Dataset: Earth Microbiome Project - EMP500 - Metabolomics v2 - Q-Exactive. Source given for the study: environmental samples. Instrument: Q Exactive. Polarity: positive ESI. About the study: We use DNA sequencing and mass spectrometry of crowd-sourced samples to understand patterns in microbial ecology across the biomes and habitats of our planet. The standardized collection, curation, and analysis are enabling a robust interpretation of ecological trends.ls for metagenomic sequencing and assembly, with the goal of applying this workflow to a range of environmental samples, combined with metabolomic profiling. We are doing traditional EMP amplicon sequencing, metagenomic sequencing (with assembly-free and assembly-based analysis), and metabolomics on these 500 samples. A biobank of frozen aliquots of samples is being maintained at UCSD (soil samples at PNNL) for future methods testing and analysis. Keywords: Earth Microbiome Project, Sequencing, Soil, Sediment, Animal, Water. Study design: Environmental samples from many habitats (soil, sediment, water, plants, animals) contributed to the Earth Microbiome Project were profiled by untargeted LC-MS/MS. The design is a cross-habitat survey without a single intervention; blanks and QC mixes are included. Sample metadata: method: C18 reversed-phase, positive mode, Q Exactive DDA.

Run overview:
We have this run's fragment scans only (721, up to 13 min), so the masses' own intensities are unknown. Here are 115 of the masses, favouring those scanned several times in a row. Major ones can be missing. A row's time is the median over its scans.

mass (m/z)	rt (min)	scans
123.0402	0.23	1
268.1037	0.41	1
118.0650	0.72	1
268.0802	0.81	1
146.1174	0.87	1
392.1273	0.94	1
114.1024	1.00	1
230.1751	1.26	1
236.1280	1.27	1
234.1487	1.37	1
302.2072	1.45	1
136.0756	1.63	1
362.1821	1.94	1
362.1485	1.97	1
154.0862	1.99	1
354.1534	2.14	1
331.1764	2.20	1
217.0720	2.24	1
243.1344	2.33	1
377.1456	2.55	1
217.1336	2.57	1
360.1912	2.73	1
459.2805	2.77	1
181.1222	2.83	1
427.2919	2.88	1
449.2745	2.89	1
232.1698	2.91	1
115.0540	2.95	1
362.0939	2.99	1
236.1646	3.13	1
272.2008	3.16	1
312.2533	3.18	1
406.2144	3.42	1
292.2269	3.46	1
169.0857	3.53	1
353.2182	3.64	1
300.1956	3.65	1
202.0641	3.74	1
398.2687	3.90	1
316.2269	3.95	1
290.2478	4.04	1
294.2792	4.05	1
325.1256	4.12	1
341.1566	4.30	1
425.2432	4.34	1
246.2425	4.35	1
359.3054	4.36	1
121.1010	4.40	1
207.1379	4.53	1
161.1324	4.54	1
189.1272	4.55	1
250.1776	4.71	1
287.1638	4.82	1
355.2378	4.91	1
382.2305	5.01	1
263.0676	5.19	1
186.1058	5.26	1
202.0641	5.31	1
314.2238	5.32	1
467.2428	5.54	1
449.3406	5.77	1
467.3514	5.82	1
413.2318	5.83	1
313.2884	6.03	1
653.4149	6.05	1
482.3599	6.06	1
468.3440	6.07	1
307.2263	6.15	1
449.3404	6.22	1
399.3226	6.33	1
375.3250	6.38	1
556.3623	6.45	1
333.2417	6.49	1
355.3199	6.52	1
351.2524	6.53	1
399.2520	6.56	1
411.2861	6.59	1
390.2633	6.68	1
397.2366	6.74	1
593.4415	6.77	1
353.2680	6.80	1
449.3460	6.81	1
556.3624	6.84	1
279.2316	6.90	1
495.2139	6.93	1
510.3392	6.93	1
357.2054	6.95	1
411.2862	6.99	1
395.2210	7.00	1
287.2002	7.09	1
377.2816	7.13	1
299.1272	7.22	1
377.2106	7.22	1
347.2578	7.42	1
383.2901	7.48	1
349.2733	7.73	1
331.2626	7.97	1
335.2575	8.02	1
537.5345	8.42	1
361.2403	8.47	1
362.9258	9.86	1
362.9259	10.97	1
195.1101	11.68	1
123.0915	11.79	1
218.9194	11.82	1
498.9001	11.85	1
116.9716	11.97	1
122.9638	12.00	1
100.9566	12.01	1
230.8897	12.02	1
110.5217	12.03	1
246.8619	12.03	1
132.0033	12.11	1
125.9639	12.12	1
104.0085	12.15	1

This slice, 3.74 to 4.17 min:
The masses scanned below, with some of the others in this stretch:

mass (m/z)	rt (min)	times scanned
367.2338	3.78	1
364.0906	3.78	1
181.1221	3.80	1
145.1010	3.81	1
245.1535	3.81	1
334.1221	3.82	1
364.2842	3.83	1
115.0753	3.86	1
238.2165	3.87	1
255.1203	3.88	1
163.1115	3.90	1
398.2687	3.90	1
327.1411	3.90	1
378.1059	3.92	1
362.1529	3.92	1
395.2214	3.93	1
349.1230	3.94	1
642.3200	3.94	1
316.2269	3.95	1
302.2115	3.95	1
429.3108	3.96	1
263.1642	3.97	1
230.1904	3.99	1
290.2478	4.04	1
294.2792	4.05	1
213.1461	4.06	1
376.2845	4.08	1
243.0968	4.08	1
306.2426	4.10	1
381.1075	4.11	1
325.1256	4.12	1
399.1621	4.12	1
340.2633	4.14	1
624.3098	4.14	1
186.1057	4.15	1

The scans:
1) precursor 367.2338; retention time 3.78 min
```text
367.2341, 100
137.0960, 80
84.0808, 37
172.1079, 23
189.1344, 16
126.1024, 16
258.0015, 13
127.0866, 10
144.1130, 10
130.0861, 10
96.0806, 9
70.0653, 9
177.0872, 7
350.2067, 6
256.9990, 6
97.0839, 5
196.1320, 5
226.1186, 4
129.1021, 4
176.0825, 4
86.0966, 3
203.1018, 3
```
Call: Best ion formula, uncertain: C18H31N4O4+. Confidence 0.83.
Peaks: 70.0653 C4H8N+; 84.0808 C5H10N+; 86.0966 C5H12N+; 96.0806 C6H10N+; 126.1024 C6H12N3+; 127.0866 C6H11N2O+; 129.1021 C6H13N2O+; 130.0861 C6H12NO2+; 137.0960 C9H13O+; 144.1130 C6H14N3O+; 172.1079 C7H14N3O2+; 176.0825 C9H10N3O+; 177.0872 C6H13N2O4+; 189.1344 C7H17N4O2+; 203.1018 C8H15N2O4+; 226.1186 C10H16N3O3+; 350.2067 C18H28N3O4+ (NH3 lost); 367.2341 precursor

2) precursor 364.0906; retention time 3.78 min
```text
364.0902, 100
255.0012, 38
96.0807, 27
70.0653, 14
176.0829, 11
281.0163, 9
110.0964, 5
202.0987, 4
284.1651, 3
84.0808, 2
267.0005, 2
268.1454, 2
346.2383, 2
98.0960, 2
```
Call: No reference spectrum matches. Candidate ion formulas, none certain: C18H23BrNO2+, score 0.31; C12H19N3O8P+, score 0.31; C19H17ClF2NO2+, score 0.30. Low-mass fragments fit 110.0964 C7H12N+, 96.0807 C6H10N+, 84.0808 C5H10N+, 70.0653 C4H8N+. Often a marker: 70.0653 (proline immonium); isomers are possible.

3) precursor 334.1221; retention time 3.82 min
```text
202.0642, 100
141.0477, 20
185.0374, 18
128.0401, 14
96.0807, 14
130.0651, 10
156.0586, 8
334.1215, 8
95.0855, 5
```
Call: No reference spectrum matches. Candidate ion formulas, none certain: C16H20N3O3S+, score 0.86. If right, neutral C16H19N3O3S, [M+H]+. Under C16H20N3O3S+: fragments: 156.0586 C6H10N3S+, 141.0477 C6H9N2S+, 130.0651 C9H8N+, 96.0807 C6H10N+, 95.0855 C7H11+.

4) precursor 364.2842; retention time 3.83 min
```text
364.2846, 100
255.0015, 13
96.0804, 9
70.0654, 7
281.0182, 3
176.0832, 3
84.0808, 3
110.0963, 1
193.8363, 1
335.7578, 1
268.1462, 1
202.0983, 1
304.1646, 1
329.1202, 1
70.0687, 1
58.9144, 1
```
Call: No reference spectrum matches. No confident formula. Low-mass fragments fit 110.0963 C7H12N+, 96.0804 C6H10N+, 84.0808 C5H10N+, 70.0654 C4H8N+. Often a marker: 84.0808 (lysine or pipecolate immonium), 70.0654 (proline immonium); isomers are possible.

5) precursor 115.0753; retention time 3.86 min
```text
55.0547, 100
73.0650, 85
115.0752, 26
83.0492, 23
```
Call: Ion formula C6H11O2+; adduct and structure open. Confidence 1.00.
Peaks: 55.0547 C4H7+ (C2H4O2 lost); 73.0650 C4H9O+ (C2H2O lost); 83.0492 C5H7O+ (CH4O lost); 115.0752 precursor

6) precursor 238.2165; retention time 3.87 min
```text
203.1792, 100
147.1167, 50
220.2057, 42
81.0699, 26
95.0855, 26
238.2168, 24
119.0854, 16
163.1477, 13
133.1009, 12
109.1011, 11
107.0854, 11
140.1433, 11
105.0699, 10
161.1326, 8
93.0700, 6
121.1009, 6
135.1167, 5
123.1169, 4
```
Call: Ion formula C15H28NO+; adduct and structure open. Confidence 1.00. Likely class: Prenol lipids.
Peaks: 81.0699 C6H9+; 93.0700 C7H9+; 95.0855 C7H11+; 105.0699 C8H9+; 107.0854 C8H11+; 109.1011 C8H13+; 119.0854 C9H11+; 121.1009 C9H13+; 123.1169 C9H15+; 135.1167 C10H15+; 140.1433 C9H18N+ (C6H10O lost); 161.1326 C12H17+; 163.1477 C12H19+ (C3H9NO lost); 203.1792 C15H23+ (H2O + NH3 lost); 220.2057 C15H26N+ (H2O lost); 238.2168 precursor

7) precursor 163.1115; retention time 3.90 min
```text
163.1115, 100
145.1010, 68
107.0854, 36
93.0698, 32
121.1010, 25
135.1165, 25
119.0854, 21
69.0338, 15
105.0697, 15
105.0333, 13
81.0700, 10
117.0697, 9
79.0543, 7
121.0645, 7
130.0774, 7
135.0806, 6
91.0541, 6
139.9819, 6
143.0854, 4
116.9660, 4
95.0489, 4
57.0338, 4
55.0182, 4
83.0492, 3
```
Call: Ion formula C11H15O+; adduct and structure open. Confidence 1.00.
Peaks: 55.0182 C3H3O+; 57.0338 C3H5O+; 69.0338 C4H5O+ (C7H10 lost); 79.0543 C6H7+ (C5H8O lost); 81.0700 C6H9+ (C5H6O lost); 83.0492 C5H7O+ (C6H8 lost); 91.0541 C7H7+ (C4H8O lost); 93.0698 C7H9+ (C4H6O lost); 95.0489 C6H7O+ (C5H8 lost); 105.0333 C7H5O+ (C4H10 lost); 105.0697 C8H9+ (C3H6O lost); 107.0854 C8H11+ (C3H4O lost); 117.0697 C9H9+ (C2H6O lost); 119.0854 C9H11+ (C2H4O lost); 121.0645 C8H9O+ (C3H6 lost); 121.1010 C9H13+ (C2H2O lost); 130.0774 C10H10+•; 135.0806 C9H11O+ (C2H4 lost); 135.1165 C10H15+ (CO lost); 145.1010 C11H13+ (H2O lost); 163.1115 precursor

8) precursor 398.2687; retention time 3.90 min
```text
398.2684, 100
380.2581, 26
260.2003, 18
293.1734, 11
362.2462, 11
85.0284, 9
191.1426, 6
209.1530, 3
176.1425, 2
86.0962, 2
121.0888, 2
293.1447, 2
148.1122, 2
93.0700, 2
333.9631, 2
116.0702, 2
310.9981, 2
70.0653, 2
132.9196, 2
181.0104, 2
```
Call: Ion formula C25H36NO3+; adduct and structure open. Confidence 1.00.
Peaks: 70.0653 C4H8N+; 85.0284 C4H5O2+; 86.0962 C5H12N+; 93.0700 C7H9+; 116.0702 C5H10NO2+; 148.1122 C10H14N+; 176.1425 C12H18N+; 191.1426 C13H19O+; 209.1530 C13H21O2+; 260.2003 C17H26NO+; 362.2462 C25H32NO+ (2 H2O lost); 380.2581 C25H34NO2+ (H2O lost); 398.2684 precursor

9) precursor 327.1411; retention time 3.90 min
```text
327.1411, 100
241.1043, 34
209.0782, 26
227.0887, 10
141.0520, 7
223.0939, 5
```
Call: C14H24NaO7+; most likely C14H24O7 as [M+Na]+. No structure assigned. Confidence 0.98.
Peaks: 141.0520 C5H10NaO3+; 209.0782 C9H14NaO4+; 223.0939 C10H16NaO4+; 227.0887 C9H16NaO5+; 241.1043 C10H18NaO5+ (C4H6O2 lost); 327.1411 precursor

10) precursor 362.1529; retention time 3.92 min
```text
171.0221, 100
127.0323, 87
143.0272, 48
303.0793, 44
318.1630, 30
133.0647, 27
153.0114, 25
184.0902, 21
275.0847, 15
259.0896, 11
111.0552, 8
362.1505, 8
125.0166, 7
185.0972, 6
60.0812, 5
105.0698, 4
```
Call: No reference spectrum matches. Candidate ion formulas, none certain: C18H24N3O3S+, score 0.77. If right, neutral C18H23N3O3S, [M+H]+. Under C18H24N3O3S+: fragment formulas: 318.1630 C17H24N3OS+, 303.0793 C15H15N2O3S+, 275.0847 C14H15N2O2S+, 259.0896 C14H15N2OS+, 184.0902 C8H14N3S+, 153.0114 C6H5N2OS+, 143.0272 C5H7N2OS+, 133.0647 C9H9O+, 127.0323 C5H7N2S+, 125.0166 C5H5N2S+, 111.0552 C5H7N2O+, 105.0698 C8H9+, 60.0812 C3H10N+. Neutral losses: CO2 to 318.1630, C3H9N to 303.0793.

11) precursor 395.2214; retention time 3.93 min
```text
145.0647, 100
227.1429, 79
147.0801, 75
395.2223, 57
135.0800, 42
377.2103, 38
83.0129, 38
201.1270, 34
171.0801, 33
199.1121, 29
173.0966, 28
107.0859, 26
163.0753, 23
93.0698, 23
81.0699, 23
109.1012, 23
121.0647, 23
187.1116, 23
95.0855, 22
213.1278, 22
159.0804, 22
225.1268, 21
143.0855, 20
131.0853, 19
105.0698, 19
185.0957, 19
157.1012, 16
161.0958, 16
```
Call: Ion formula C25H31O4+; adduct and structure open. Confidence 0.94.
Peaks: 81.0699 C6H9+; 83.0129 C4H3O2+; 93.0698 C7H9+; 95.0855 C7H11+; 105.0698 C8H9+; 107.0859 C8H11+; 109.1012 C8H13+; 121.0647 C8H9O+; 131.0853 C10H11+; 135.0800 C9H11O+; 143.0855 C11H11+; 145.0647 C10H9O+; 147.0801 C10H11O+; 157.1012 C12H13+; 159.0804 C11H11O+; 161.0958 C11H13O+; 163.0753 C10H11O2+; 171.0801 C12H11O+; 173.0966 C12H13O+; 185.0957 C13H13O+; 187.1116 C13H15O+; 199.1121 C14H15O+; 201.1270 C14H17O+; 213.1278 C15H17O+; 225.1268 C16H17O+; 227.1429 C16H19O+; 377.2103 C25H29O3+ (H2O lost); 395.2223 precursor

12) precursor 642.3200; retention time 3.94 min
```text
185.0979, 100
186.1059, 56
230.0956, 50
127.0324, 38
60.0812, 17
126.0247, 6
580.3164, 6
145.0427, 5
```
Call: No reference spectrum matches. Candidate ion formulas, none certain: C38H48N3O2S2+, score 0.11. Low-mass fragments fit 60.0812 C3H10N+.

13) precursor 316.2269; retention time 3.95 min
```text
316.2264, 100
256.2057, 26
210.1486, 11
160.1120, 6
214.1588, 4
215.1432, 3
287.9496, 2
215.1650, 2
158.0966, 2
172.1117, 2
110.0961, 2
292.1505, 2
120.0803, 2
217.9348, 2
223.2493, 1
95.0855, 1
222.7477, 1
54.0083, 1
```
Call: Ion formula C20H30NO2+; adduct and structure open. Confidence 0.99.
Peaks: 95.0855 C7H11+; 110.0961 C7H12N+; 120.0803 C8H10N+; 158.0966 C11H12N+; 160.1120 C11H14N+; 172.1117 C12H14N+; 210.1486 C12H20NO2+; 214.1588 C15H20N+; 215.1432 C15H19O+; 256.2057 C18H26N+ (C2H4O2 lost); 316.2264 precursor

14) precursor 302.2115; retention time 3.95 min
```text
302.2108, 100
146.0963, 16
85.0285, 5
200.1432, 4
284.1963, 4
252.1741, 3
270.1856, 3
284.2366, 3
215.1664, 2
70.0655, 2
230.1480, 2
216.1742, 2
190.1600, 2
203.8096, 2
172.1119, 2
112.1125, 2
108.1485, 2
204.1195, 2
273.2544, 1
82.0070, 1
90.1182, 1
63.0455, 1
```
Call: Best ion formula, uncertain: C19H28NO2+. Confidence 0.80.
Structure candidates for C19H27NO2 [M+H]+, most likely first: CCC1(CC)CC(CCN2CCc3ccccc3C2)OC1=O (16%); other (84%)
Peaks: 70.0655 C4H8N+; 85.0285 C4H5O2+; 112.1125 C7H14N+; 146.0963 C10H12N+; 172.1119 C12H14N+; 200.1432 C14H18N+; 215.1664 C15H21N+•; 216.1742 C15H22N+ (C4H6O2 lost); 252.1741 C18H22N+; 270.1856 C18H24NO+ (CH4O lost); 302.2108 precursor

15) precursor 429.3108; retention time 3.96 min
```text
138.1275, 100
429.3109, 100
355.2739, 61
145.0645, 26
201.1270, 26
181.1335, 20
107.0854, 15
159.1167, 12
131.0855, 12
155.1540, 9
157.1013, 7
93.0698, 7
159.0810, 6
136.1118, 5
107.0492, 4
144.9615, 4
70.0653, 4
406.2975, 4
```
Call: Ion formula C26H41N2O3+; adduct and structure open. Confidence 0.96.
Peaks: 70.0653 C4H8N+; 93.0698 C7H9+; 107.0492 C7H7O+; 107.0854 C8H11+; 131.0855 C10H11+; 136.1118 C9H14N+; 138.1275 C9H16N+; 145.0645 C10H9O+; 155.1540 C9H19N2+; 157.1013 C12H13+; 159.0810 C11H11O+; 159.1167 C12H15+; 181.1335 C10H17N2O+; 201.1270 C14H17O+; 355.2739 C23H35N2O+ (C3H6O2 lost); 429.3109 precursor

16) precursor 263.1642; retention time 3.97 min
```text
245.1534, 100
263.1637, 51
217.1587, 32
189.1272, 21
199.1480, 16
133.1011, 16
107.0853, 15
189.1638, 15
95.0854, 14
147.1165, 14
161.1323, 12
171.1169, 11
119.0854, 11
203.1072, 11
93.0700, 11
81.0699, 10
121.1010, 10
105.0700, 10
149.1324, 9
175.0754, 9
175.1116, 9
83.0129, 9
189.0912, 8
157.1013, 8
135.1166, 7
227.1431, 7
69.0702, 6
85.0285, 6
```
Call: Ion formula C16H23O3+; adduct and structure open. Confidence 1.00.
Peaks: 69.0702 C5H9+; 81.0699 C6H9+; 83.0129 C4H3O2+; 85.0285 C4H5O2+; 93.0700 C7H9+; 95.0854 C7H11+; 105.0700 C8H9+; 107.0853 C8H11+; 119.0854 C9H11+; 121.1010 C9H13+; 133.1011 C10H13+; 135.1166 C10H15+; 147.1165 C11H15+; 149.1324 C11H17+; 157.1013 C12H13+; 161.1323 C12H17+; 171.1169 C13H15+ (C3H8O3 lost); 175.0754 C11H11O2+ (C5H12O lost); 175.1116 C12H15O+ (C4H8O2 lost); 189.0912 C12H13O2+ (C4H10O lost); 189.1272 C13H17O+ (C3H6O2 lost); 189.1638 C14H21+ (C2H2O3 lost); 199.1480 C15H19+ (CH2O2 + H2O lost); 203.1072 C13H15O2+ (C3H8O lost); 217.1587 C15H21O+ (CH2O2 lost); 227.1431 C16H19O+ (2 H2O lost); 245.1534 C16H21O2+ (H2O lost); 263.1637 precursor

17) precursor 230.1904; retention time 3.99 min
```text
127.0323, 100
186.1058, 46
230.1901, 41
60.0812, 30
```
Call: Best ion formula, uncertain: C16H24N+. This scan alone may not settle the call. Some main peaks are unassigned, so the spectrum may be mixed.

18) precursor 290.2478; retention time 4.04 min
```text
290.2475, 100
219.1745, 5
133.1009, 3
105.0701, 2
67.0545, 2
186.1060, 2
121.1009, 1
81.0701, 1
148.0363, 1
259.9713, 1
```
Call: Ion formula C19H32NO+; adduct and structure open. Confidence 0.96.
Peaks: 67.0545 C5H7+; 81.0701 C6H9+; 105.0701 C8H9+; 121.1009 C9H13+; 133.1009 C10H13+; 219.1745 C15H23O+ (C4H9N lost); 290.2475 precursor

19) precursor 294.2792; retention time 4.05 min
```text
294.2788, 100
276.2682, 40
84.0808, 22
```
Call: C19H36NO+; most likely C19H35NO as [M+H]+. No structure assigned. Confidence 0.82.
Structure candidates for C19H35NO [M+H]+, most likely first: CCC(O)C(C)CCC(C)C=C1CC(C)C2CCCN2C1 (13%); other (87%)
Peaks: 84.0808 C5H10N+; 276.2682 C19H34N+ (H2O lost); 294.2788 precursor

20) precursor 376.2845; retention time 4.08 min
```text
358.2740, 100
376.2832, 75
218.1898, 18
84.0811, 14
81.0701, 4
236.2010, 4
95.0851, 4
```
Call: Ion formula C23H38NO3+; adduct and structure open. Confidence 1.00. Likely class: Prenol lipids.
Peaks: 81.0701 C6H9+; 84.0811 C5H10N+; 95.0851 C7H11+; 218.1898 C15H24N+; 236.2010 C15H26NO+; 358.2740 C23H36NO2+ (H2O lost); 376.2832 precursor

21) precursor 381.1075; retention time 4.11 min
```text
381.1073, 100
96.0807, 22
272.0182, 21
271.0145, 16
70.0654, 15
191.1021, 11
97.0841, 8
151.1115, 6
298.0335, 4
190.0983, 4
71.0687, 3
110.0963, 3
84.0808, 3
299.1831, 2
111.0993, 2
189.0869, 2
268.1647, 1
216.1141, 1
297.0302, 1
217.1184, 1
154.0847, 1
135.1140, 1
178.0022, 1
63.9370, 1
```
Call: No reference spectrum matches. Candidate ion formulas, none certain: C20H17N2O6+, score 0.39. Low-mass fragments fit 151.1115 C10H15O+, 110.0963 C7H12N+, 96.0807 C6H10N+, 84.0808 C5H10N+, 70.0654 C4H8N+. Often a marker: 70.0654 (proline immonium); isomers are possible.

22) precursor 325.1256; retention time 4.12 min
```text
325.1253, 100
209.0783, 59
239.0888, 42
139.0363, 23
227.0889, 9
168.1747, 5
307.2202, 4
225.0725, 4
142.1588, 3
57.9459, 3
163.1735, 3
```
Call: C14H22NaO7+; most likely C14H22O7 as [M+Na]+. No structure assigned. Confidence 0.90.
Peaks: 139.0363 C5H8NaO3+; 209.0783 C9H14NaO4+; 225.0725 C9H14NaO5+; 227.0889 C9H16NaO5+ (C5H6O2 lost); 239.0888 C10H16NaO5+ (C4H6O2 lost); 325.1253 precursor

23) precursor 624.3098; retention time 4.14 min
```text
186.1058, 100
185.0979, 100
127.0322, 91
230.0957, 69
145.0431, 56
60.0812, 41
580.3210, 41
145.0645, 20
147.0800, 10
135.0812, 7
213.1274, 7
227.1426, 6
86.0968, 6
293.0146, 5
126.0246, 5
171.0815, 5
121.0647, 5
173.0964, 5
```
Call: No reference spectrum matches. Candidate ion formulas, none certain: C34H46N3O6S+, score 0.12. Neutral losses: CO2 to 580.3210. Low-mass fragments fit 86.0968 C5H12N+, 60.0812 C3H10N+.

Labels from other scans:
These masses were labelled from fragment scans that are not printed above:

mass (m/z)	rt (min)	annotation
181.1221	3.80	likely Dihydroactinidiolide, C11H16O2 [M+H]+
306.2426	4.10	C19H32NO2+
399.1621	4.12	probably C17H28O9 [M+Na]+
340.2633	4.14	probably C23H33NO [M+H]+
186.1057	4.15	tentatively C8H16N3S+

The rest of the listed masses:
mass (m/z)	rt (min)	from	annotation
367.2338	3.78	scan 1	tentatively C18H31N4O4+
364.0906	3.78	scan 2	not assigned
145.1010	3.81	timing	probably [M+H-2H2O]+ of the molecule that gives 181.1221 (likely Dihydroactinidiolide)
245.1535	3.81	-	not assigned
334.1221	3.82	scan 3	not assigned
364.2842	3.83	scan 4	not assigned
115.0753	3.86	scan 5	C6H11O2+
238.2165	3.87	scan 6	C15H28NO+
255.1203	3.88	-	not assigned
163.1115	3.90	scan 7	C11H15O+
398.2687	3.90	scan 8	C25H36NO3+
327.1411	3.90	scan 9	probably C14H24O7 [M+Na]+
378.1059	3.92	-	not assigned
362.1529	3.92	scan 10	not assigned
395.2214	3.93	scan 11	C25H31O4+
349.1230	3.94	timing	probably [M+2Na-H]+ of the molecule that gives 327.1411 (C14H24O7)
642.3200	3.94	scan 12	not assigned
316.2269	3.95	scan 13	C20H30NO2+
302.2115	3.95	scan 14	tentatively C19H28NO2+
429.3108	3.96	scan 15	C26H41N2O3+
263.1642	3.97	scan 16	C16H23O3+
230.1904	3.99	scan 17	tentatively C16H24N+ (the spectrum may be mixed)
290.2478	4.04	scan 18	C19H32NO+
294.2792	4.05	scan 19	probably C19H35NO [M+H]+
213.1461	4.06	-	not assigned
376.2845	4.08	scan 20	C23H38NO3+
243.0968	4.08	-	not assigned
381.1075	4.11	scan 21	not assigned
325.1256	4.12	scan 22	probably C14H22O7 [M+Na]+
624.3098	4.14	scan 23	not assigned

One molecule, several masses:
- At 3.80 min, 2 masses probably come from one molecule, likely Dihydroactinidiolide (C11H16O2): 181.1221 [M+H]+ and 145.1010 [M+H-2H2O]+.
- At 3.90 min, 2 masses probably come from one molecule, C14H24O7: 327.1411 [M+Na]+ and 349.1230 [M+2Na-H]+.